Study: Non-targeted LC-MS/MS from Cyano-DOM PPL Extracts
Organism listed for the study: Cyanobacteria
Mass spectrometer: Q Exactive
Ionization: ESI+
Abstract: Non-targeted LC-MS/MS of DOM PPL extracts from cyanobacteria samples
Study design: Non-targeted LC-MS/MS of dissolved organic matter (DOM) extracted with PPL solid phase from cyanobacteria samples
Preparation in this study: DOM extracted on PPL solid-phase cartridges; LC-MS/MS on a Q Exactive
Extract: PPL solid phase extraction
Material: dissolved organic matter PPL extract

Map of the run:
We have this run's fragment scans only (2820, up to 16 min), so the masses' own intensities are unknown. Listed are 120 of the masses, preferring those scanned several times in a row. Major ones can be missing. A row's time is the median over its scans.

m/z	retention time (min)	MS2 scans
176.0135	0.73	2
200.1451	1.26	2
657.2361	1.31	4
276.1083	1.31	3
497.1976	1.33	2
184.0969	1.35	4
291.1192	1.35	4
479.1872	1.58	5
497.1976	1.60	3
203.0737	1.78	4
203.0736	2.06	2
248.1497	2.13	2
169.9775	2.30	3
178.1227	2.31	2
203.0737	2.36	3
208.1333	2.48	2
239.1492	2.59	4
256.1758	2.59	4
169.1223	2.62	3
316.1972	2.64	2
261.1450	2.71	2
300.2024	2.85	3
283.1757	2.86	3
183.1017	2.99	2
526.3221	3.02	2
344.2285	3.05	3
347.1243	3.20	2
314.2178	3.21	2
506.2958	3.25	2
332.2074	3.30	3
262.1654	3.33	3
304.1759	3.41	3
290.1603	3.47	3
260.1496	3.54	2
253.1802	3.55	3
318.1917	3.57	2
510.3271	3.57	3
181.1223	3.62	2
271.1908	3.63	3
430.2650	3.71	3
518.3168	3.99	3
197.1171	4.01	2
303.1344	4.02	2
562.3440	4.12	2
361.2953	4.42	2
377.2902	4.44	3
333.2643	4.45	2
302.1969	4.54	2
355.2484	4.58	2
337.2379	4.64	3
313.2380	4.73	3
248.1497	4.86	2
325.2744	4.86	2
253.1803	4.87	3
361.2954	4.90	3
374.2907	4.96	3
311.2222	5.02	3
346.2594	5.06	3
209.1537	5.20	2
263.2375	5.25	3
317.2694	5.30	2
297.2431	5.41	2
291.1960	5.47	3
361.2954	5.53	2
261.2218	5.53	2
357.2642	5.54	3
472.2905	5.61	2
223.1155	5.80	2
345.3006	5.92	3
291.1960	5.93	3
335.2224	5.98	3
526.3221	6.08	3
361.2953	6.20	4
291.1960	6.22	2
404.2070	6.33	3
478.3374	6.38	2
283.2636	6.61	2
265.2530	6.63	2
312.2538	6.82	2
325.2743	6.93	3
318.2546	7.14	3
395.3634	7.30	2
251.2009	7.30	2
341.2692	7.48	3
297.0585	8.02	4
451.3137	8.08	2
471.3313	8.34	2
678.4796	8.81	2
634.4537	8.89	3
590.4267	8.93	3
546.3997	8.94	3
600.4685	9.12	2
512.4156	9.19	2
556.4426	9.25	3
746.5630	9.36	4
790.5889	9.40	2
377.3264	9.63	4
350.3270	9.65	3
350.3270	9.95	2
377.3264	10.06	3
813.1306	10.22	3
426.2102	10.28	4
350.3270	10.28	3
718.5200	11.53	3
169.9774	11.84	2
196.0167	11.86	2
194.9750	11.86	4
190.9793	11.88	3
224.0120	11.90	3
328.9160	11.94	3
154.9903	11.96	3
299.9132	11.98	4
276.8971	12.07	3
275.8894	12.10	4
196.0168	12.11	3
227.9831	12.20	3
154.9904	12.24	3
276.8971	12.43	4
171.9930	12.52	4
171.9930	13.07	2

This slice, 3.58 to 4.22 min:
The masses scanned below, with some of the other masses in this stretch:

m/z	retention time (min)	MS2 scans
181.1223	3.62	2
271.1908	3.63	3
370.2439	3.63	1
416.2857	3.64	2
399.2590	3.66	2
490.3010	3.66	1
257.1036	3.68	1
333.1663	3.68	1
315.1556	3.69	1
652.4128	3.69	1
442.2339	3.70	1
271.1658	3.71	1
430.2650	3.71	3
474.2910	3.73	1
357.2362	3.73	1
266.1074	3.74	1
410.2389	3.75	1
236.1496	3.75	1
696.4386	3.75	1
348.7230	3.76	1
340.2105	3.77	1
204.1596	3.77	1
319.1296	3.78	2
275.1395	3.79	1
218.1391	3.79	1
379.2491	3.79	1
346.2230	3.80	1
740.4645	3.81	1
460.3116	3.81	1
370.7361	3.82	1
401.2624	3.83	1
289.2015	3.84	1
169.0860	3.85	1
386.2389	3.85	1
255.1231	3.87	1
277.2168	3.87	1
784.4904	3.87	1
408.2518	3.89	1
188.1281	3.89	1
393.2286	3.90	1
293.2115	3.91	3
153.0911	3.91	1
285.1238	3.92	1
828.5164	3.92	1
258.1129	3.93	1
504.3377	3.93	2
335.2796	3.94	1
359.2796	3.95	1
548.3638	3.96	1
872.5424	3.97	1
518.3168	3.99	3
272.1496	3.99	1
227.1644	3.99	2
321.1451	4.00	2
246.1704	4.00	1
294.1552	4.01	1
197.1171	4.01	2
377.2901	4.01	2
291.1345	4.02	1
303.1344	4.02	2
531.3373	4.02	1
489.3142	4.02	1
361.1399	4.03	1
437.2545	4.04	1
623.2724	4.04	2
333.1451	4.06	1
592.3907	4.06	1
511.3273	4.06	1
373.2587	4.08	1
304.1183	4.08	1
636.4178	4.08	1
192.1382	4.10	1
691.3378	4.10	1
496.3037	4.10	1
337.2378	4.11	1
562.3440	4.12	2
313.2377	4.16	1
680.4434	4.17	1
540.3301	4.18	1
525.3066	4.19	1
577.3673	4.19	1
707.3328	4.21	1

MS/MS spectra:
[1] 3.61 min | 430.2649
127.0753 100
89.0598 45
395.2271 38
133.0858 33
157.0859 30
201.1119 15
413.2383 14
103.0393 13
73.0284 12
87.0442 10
Assigned product ions: 395.2271 C18H35O9+, 127.0753 C7H11O2+, 89.0598 C4H9O2+. C18H40NO10+; most likely C18H36O10 as [M+NH4]+. No structure assigned.

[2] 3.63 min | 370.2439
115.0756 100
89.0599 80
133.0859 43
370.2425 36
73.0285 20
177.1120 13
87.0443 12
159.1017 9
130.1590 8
Fragment formulas: 115.0756 C6H11O2+, 89.0599 C4H9O2+. C16H36NO8+; most likely C16H32O8 as [M+NH4]+. No structure assigned.

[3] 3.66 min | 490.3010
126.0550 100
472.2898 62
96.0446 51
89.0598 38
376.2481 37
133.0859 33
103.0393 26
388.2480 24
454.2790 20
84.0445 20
Losses from the precursor: H2O to 472.2898, 2 H2O to 454.2790. Small ions: 133.0859 C6H13O3+, 126.0550 C6H8NO2+, 103.0393 C4H7O3+, 96.0446 C5H6NO+, 89.0598 C4H9O2+. Commonly read as 133.0859 (polyethylene glycol unit), 89.0598 (polyethylene glycol unit), though other structures fit. Ranked ion formulas (unconfirmed): C24H44NO9+ 0.75. If right, neutral C24H43NO9, [M+H]+.

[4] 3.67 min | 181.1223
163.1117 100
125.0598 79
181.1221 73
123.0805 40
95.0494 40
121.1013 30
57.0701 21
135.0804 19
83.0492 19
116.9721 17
Fragment formulas: 163.1117 C11H15O+, 125.0598 C7H9O2+, 123.0805 C8H11O+, 121.1013 C9H13+, 95.0494 C6H7O+, 57.0701 C4H9+. C11H17O2+; most likely C11H16O2 as [M+H]+. No structure assigned.
Ranked candidates for C11H16O2 [M+H]+: 3-methyl-1-(7-oxabicyclo[2.2.1]heptan-2-yl)but-2-en-1-one, CC(C)=CC(=O)C1CC2CCC1O2 0.10; 2,2-dimethyl-5,6,7,8-tetrahydro-3H-chromen-4-one, CC1(C)CC(=O)C2=C(CCCC2)O1 0.06; CC(C)=CC(=O)CC1CCCC1=O (in silico) 0.03; none of these 0.81

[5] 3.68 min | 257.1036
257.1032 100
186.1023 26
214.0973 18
Losses from the precursor: HNCO to 214.0973. Assigned product ions: 214.0973 C12H12N3O+, 186.1023 C11H12N3+. Likely Lumiflavin, Cc1cc2nc3c(O)nc(=O)nc-3n(C)c2cc1C (C13H12N4O2, [M+H]+). Likely class: Pteridines and derivatives.
Ranked candidates for C13H12N4O2 [M+H]+: Lumiflavin, Cc1cc2nc3c(O)nc(=O)nc-3n(C)c2cc1C 0.82; none of these 0.18

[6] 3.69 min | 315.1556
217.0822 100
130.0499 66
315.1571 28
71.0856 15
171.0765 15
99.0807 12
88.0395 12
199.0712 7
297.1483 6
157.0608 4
Assigned product ions: 217.0822 C8H13N2O5+, 130.0499 C5H8NO3+, 71.0856 C5H11+. Composition C14H23N2O6+; not identified further. Likely class: Carboxylic acids and derivatives.

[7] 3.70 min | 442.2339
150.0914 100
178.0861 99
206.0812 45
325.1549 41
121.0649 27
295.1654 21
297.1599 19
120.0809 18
Peaks explained: 206.0812 C11H12NO3+, 178.0861 C10H12NO2+, 150.0914 C9H12NO+. C24H32N3O5+; most likely C24H31N3O5 as [M+H]+. No structure assigned. Likely class: Carboxylic acids and derivatives.

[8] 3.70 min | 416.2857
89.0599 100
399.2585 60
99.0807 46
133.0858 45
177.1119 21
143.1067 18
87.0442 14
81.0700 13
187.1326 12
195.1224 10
Fragment formulas: 399.2585 C18H39O9+, 89.0599 C4H9O2+. C18H42NO9+; most likely C18H38O9 as [M+NH4]+. No structure assigned. Likely class: Organooxygen compounds.

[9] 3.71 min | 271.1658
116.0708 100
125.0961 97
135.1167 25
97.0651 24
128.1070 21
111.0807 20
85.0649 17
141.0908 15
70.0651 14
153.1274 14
Fragments: 135.1167 C10H15+, 128.1070 C7H14NO+, 125.0961 C8H13O+, 116.0708 C5H10NO2+, 111.0807 C7H11O+, 97.0651 C6H9O+. Composition C13H23N2O4+; not identified further. Likely class: Carboxylic acids and derivatives.

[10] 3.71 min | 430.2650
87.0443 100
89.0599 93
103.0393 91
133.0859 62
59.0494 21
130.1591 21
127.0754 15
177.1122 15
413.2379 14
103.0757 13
Peaks explained: 133.0859 C6H13O3+, 103.0393 C4H7O3+, 89.0599 C4H9O2+, 87.0443 C4H7O2+. Composition C18H40NO10+; not identified further. Likely class: Carboxylic acids and derivatives.

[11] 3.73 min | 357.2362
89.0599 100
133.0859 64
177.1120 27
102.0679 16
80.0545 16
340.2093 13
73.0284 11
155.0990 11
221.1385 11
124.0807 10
Losses from the precursor: NH3 to 340.2093. Small ions: 133.0859 C6H13O3+, 89.0599 C4H9O2+, 73.0284 C3H5O2+. Commonly read as 133.0859 (polyethylene glycol unit), 89.0599 (polyethylene glycol unit), though other structures fit.

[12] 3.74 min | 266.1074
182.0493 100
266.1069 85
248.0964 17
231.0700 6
Losses from the precursor: H2O to 248.0964. Assigned ions: 248.0964 C11H14N5S+, 231.0700 C11H11N4S+, 182.0493 C6H8N5S+. Likely CSc1nc(NCC=C(C)CO)c2[nH]cnc2n1 (C11H15N5OS, [M+H]+). Likely class: Imidazopyrimidines.
Ranked candidates for C11H15N5OS [M+H]+: CSc1nc(NCC=C(C)CO)c2[nH]cnc2n1 0.80; none of these 0.20

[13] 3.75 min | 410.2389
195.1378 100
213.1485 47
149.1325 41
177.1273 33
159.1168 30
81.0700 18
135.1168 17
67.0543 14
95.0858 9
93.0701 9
Peaks explained: 213.1485 C12H21O3+, 195.1378 C12H19O2+. C18H36NO9+; most likely C18H32O9 as [M+NH4]+. No structure assigned.

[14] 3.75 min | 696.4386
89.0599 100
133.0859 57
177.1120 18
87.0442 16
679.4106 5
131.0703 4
Fragment formulas: 679.4106 C30H63O16+, 177.1120 C8H17O4+, 133.0859 C6H13O3+, 131.0703 C6H11O3+, 89.0599 C4H9O2+, 87.0442 C4H7O2+. Likely HO-PEG15-OH, OCCOCCOCCOCCOCCOCCOCCOCCOCCOCCOCCOCCOCCOCCOCCO (C30H62O16, [M+NH4]+). Likely class: Organooxygen compounds.
Ranked candidates for C30H62O16 [M+NH4]+: HO-PEG15-OH, OCCOCCOCCOCCOCCOCCOCCOCCOCCOCCOCCOCCOCCOCCOCCO 0.89; none of these 0.11

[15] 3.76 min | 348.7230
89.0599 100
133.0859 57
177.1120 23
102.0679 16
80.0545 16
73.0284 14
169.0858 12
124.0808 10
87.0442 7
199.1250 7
Small ions: 133.0859 C6H13O3+, 89.0599 C4H9O2+, 87.0442 C4H7O2+, 73.0284 C3H5O2+. Commonly read as 133.0859 (polyethylene glycol unit), 89.0599 (polyethylene glycol unit), though other structures fit.

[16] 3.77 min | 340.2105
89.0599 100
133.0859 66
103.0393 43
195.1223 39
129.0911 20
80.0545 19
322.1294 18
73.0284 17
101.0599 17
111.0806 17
Small ions: 133.0859 C6H13O3+, 129.0911 C7H13O2+, 103.0393 C4H7O3+, 89.0599 C4H9O2+, 73.0284 C3H5O2+. Commonly read as 133.0859 (polyethylene glycol unit), 89.0599 (polyethylene glycol unit), though other structures fit.

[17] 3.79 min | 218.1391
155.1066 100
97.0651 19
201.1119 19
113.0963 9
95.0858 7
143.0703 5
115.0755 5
Assigned ions: 201.1119 C10H17O4+, 155.1066 C9H15O2+, 97.0651 C6H9O+. Composition C10H20NO4+; not identified further.

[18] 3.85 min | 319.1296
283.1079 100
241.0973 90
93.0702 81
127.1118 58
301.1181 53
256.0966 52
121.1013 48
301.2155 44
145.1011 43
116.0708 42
Assigned ions: 283.1079 C16H15N2O3+, 241.0973 C14H13N2O2+. Best ion formula, uncertain: C16H19N2O5+.
Ranked candidates for C16H18N2O5 [M+H]+: CC12CCC(C(=O)Nc3ccccc3[N+](=O)[O-])(OC1=O)C2(C)C 0.38; CC1=C(C)CC(C(=O)Nc2cccc([N+](=O)[O-])c2)C(C(=O)O)C1 0.05; 4-(1-adamantyl)-2,6-dinitrophenol, O=[N+]([O-])c1cc(C23CC4CC(CC(C4)C2)C3)cc([N+](=O)[O-])c1O 0.04; none of these 0.53

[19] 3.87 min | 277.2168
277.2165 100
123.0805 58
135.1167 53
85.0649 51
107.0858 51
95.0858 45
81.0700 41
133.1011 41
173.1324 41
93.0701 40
Fragments: 135.1167 C10H15+, 123.0805 C8H11O+. Composition C18H29O2+; not identified further.

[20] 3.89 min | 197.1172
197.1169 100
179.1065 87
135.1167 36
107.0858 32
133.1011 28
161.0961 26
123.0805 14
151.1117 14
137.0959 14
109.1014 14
The precursor loses H2O (water) to 179.1065, H4O2 (two waters) to 161.0961, C3H6O2 (methyl acetate or propionic acid) to 123.0805. Level 2: Loliolide | C11H16O3 | [M+H]+ | C1C(O)CC2(C)OC(=O)C=C2C1(C)C. Compound class: Benzofurans.

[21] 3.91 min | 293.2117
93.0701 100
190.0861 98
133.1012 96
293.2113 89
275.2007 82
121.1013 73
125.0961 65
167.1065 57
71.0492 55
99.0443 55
Assigned product ions: 275.2007 C18H27O2+, 133.1012 C10H13+, 93.0701 C7H9+. Composition C18H29O3+; not identified further.

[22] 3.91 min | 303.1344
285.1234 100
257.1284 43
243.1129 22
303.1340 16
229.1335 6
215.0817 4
Fragments: 285.1234 C16H17N2O3+, 257.1284 C15H17N2O2+, 243.1129 C14H15N2O2+, 229.1335 C14H17N2O+. Composition C16H19N2O4+; not identified further.

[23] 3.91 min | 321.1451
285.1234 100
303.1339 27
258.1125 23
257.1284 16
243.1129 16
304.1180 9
Assigned ions: 304.1180 C16H18NO5+, 303.1339 C16H19N2O4+, 285.1234 C16H17N2O3+, 258.1125 C15H16NO3+, 257.1284 C15H17N2O2+, 243.1129 C14H15N2O2+. C16H21N2O5+; most likely C16H20N2O5 as [M+H]+. No structure assigned.

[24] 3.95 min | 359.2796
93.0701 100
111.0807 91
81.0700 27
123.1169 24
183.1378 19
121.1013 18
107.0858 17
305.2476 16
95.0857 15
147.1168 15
Fragment formulas: 123.1169 C9H15+, 111.0807 C7H11O+, 93.0701 C7H9+, 81.0700 C6H9+. C20H39O5+; most likely C20H38O5 as [M+H]+. No structure assigned.

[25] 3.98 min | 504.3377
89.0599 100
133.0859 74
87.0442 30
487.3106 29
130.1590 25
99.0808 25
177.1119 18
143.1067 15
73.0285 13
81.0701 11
Peaks explained: 487.3106 C22H47O11+, 177.1119 C8H17O4+, 133.0859 C6H13O3+, 99.0808 C6H11O+, 89.0599 C4H9O2+, 87.0442 C4H7O2+. Composition C22H50NO11+; not identified further. Likely class: Organooxygen compounds.

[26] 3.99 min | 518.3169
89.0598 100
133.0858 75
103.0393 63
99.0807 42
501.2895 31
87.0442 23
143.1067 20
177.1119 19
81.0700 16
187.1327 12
Assigned ions: 133.0858 C6H13O3+, 89.0598 C4H9O2+. C22H48NO12+; most likely C22H44O12 as [M+NH4]+. No structure assigned.

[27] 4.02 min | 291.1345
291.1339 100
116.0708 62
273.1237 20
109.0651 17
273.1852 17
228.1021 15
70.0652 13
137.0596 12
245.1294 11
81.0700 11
Composition C15H19N2O4+; not identified further. Likely class: Carboxylic acids and derivatives.

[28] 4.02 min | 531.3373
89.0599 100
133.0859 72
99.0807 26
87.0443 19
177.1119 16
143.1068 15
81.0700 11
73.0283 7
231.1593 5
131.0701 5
Peaks explained: 133.0859 C6H13O3+, 99.0807 C6H11O+, 89.0599 C4H9O2+, 87.0443 C4H7O2+. Composition C24H51O12+; not identified further. Likely class: Organooxygen compounds.

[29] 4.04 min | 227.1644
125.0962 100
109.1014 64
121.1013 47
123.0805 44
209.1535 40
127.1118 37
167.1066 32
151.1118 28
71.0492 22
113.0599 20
Fragment formulas: 125.0962 C8H13O+, 123.0805 C8H11O+, 121.1013 C9H13+, 109.1014 C8H13+. C13H23O3+; most likely C13H22O3 as [M+H]+. No structure assigned.

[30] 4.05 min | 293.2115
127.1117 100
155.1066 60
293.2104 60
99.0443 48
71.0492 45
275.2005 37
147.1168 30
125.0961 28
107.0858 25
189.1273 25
Fragments: 155.1066 C9H15O2+, 127.1117 C8H15O+, 99.0443 C5H7O2+. Composition C18H29O3+; not identified further.

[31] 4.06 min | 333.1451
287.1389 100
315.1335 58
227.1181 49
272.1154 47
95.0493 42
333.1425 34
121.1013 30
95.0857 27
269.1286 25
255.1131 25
Peaks explained: 315.1335 C17H19N2O4+, 287.1389 C16H19N2O3+, 227.1181 C14H15N2O+, 121.1013 C9H13+, 95.0857 C7H11+, 95.0493 C6H7O+. Best ion formula, uncertain: C17H21N2O5+.

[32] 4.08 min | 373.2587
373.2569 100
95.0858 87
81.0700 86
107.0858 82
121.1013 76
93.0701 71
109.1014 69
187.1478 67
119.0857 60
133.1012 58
Peaks explained: 107.0858 C8H11+, 95.0858 C7H11+, 81.0700 C6H9+. C20H37O6+; most likely C20H36O6 as [M+H]+. No structure assigned.

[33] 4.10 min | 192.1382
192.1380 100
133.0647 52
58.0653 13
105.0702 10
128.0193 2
Assigned product ions: 133.0647 C9H9O+, 105.0702 C8H9+, 58.0653 C3H8N+. Composition C12H18NO+; not identified further.

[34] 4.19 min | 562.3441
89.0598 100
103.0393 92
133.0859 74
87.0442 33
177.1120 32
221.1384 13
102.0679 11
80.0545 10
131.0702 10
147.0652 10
Assigned product ions: 221.1384 C10H21O5+, 177.1120 C8H17O4+, 133.0859 C6H13O3+, 103.0393 C4H7O3+, 89.0598 C4H9O2+, 87.0442 C4H7O2+. C24H52NO13+; most likely C24H48O13 as [M+NH4]+. No structure assigned. Likely class: Carboxylic acids and derivatives.
Ranked candidates for C24H48O13 [M+NH4]+: CCOC(=O)COCCOCCOCCOCCOCCOCCOCCOCCOCCOCCO (in silico) 0.19; COC(=O)CCOCCOCCOCCOCCOCCOCCOCCOCCOCCOCCO 0.03; none of these 0.78

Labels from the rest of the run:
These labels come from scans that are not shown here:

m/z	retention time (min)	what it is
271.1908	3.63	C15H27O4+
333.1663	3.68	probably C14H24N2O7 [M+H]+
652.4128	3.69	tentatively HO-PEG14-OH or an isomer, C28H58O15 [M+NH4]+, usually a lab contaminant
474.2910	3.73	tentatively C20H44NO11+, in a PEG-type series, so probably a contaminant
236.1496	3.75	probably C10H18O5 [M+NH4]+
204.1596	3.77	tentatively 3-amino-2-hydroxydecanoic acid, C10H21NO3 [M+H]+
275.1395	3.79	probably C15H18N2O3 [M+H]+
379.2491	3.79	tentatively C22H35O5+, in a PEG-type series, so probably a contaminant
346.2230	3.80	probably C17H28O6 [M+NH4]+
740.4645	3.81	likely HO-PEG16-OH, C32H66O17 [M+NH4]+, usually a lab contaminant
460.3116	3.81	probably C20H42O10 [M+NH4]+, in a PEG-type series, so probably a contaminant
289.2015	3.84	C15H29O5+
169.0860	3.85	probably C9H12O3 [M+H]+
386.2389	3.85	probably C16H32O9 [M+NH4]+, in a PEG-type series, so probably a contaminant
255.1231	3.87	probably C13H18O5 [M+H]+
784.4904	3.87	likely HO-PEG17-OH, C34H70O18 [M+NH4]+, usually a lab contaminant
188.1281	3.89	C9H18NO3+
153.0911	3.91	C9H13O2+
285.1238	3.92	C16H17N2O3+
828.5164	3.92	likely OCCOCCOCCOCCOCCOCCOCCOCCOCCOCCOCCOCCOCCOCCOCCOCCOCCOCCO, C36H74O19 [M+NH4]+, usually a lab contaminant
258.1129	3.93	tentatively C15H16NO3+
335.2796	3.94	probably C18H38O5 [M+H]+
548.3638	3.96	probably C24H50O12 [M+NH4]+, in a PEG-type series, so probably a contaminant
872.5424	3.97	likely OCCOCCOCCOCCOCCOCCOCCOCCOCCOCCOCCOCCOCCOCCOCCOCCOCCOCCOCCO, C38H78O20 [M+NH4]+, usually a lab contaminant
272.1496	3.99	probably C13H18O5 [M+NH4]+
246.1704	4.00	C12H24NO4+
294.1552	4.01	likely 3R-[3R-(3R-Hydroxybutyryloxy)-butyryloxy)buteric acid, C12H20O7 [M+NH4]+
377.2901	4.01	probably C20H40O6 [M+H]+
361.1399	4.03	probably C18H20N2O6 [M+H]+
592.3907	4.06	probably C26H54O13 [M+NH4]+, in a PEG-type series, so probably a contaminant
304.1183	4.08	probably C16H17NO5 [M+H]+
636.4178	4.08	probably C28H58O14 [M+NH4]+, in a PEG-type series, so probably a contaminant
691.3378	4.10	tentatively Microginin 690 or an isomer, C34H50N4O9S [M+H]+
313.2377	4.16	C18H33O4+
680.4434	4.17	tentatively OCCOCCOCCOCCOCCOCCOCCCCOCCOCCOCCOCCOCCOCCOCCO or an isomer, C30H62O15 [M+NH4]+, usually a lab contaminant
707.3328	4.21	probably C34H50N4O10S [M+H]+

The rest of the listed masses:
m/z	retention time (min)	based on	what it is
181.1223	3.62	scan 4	probably C11H16O2 [M+H]+
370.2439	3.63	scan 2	probably C16H32O8 [M+NH4]+
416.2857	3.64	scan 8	probably C18H38O9 [M+NH4]+, in a PEG-type series, so probably a contaminant
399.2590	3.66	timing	probably [M+H]+ of the molecule that gives 416.2857 (C18H38O9), in a PEG-type series, so probably a contaminant
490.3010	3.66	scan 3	unlabelled
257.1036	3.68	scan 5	likely Lumiflavin, C13H12N4O2 [M+H]+
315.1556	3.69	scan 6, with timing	probably [M+H-H2O]+ of the molecule that gives 333.1663 (C14H24N2O7)
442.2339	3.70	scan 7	probably C24H31N3O5 [M+H]+
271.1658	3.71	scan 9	C13H23N2O4+
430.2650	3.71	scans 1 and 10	probably C18H36O10 [M+NH4]+, in a PEG-type series, so probably a contaminant
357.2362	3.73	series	probably a PEG-type polymer or detergent, one of a series with steps of C2H4O
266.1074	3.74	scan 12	likely CSc1nc(NCC=C(C)CO)c2[nH]cnc2n1, C11H15N5OS [M+H]+
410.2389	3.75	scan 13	probably C18H32O9 [M+NH4]+
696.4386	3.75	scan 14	likely HO-PEG15-OH, C30H62O16 [M+NH4]+, usually a lab contaminant
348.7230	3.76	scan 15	unlabelled
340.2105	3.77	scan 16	unlabelled
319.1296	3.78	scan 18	tentatively C16H19N2O5+
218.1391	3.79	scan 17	C10H20NO4+
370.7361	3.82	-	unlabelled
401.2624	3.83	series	probably a PEG-type polymer or detergent, one of a series with steps of C2H4O
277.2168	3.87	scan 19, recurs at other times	C18H29O2+ (perhaps background, or a peak's tail)
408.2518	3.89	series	probably a PEG-type polymer or detergent, one of a series with steps of C2H4O
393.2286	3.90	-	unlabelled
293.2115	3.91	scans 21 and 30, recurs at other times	C18H29O3+ (perhaps background, or a peak's tail)
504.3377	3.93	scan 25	C22H50NO11+, in a PEG-type series, so probably a contaminant
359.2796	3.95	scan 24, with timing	probably [M+H-H2O]+ of the molecule that gives 377.2901 (C20H40O6)
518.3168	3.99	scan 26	probably C22H44O12 [M+NH4]+, in a PEG-type series, so probably a contaminant
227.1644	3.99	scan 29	probably C13H22O3 [M+H]+
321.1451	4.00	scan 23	probably C16H20N2O5 [M+H]+
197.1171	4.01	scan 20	putatively Loliolide, C11H16O3 [M+H]+
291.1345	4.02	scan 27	C15H19N2O4+
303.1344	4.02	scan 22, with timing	probably [M+H-H2O]+ of the molecule that gives 321.1451 (C16H20N2O5)
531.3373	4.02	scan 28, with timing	probably [M+H]+ of the molecule that gives 548.3638 (C24H50O12), in a PEG-type series, so probably a contaminant
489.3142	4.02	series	probably a PEG-type polymer or detergent, one of a series with steps of C2H4O
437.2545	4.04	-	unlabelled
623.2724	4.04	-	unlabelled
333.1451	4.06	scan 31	tentatively C17H21N2O5+
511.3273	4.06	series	probably a PEG-type polymer or detergent, one of a series with steps of C2H4O
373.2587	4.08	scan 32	probably C20H36O6 [M+H]+
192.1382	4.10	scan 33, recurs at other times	C12H18NO+ (perhaps background, or a peak's tail)
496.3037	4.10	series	probably a PEG-type polymer or detergent, one of a series with steps of C2H4O
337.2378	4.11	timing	probably [M+H-2H2O]+ of the molecule that gives 373.2587 (C20H36O6)
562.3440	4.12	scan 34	probably C24H48O13 [M+NH4]+, in a PEG-type series, so probably a contaminant
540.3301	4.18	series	probably a PEG-type polymer or detergent, one of a series with steps of C2H4O
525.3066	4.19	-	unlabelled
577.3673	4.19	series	probably a PEG-type polymer or detergent, one of a series with steps of C2H4O

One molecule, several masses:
- At 3.64 min, 2 masses probably come from one molecule, C18H38O9, in a PEG-type series, so probably a contaminant: 416.2857 [M+NH4]+ and 399.2590 [M+H]+.
- At 3.68 min, 2 masses probably come from one molecule, C14H24N2O7: 333.1663 [M+H]+ and 315.1556 [M+H-H2O]+.
- At 3.96 min, 2 masses probably come from one molecule, C24H50O12, in a PEG-type series, so probably a contaminant: 548.3638 [M+NH4]+ and 531.3373 [M+H]+.
- At 4.00 min, 2 masses probably come from one molecule, C16H20N2O5: 321.1451 [M+H]+ and 303.1344 [M+H-H2O]+.
- At 4.01 min, 2 masses probably come from one molecule, C20H40O6: 377.2901 [M+H]+ and 359.2796 [M+H-H2O]+.
- At 4.08 min, 2 masses probably come from one molecule, C20H36O6: 373.2587 [M+H]+ and 337.2378 [M+H-2H2O]+.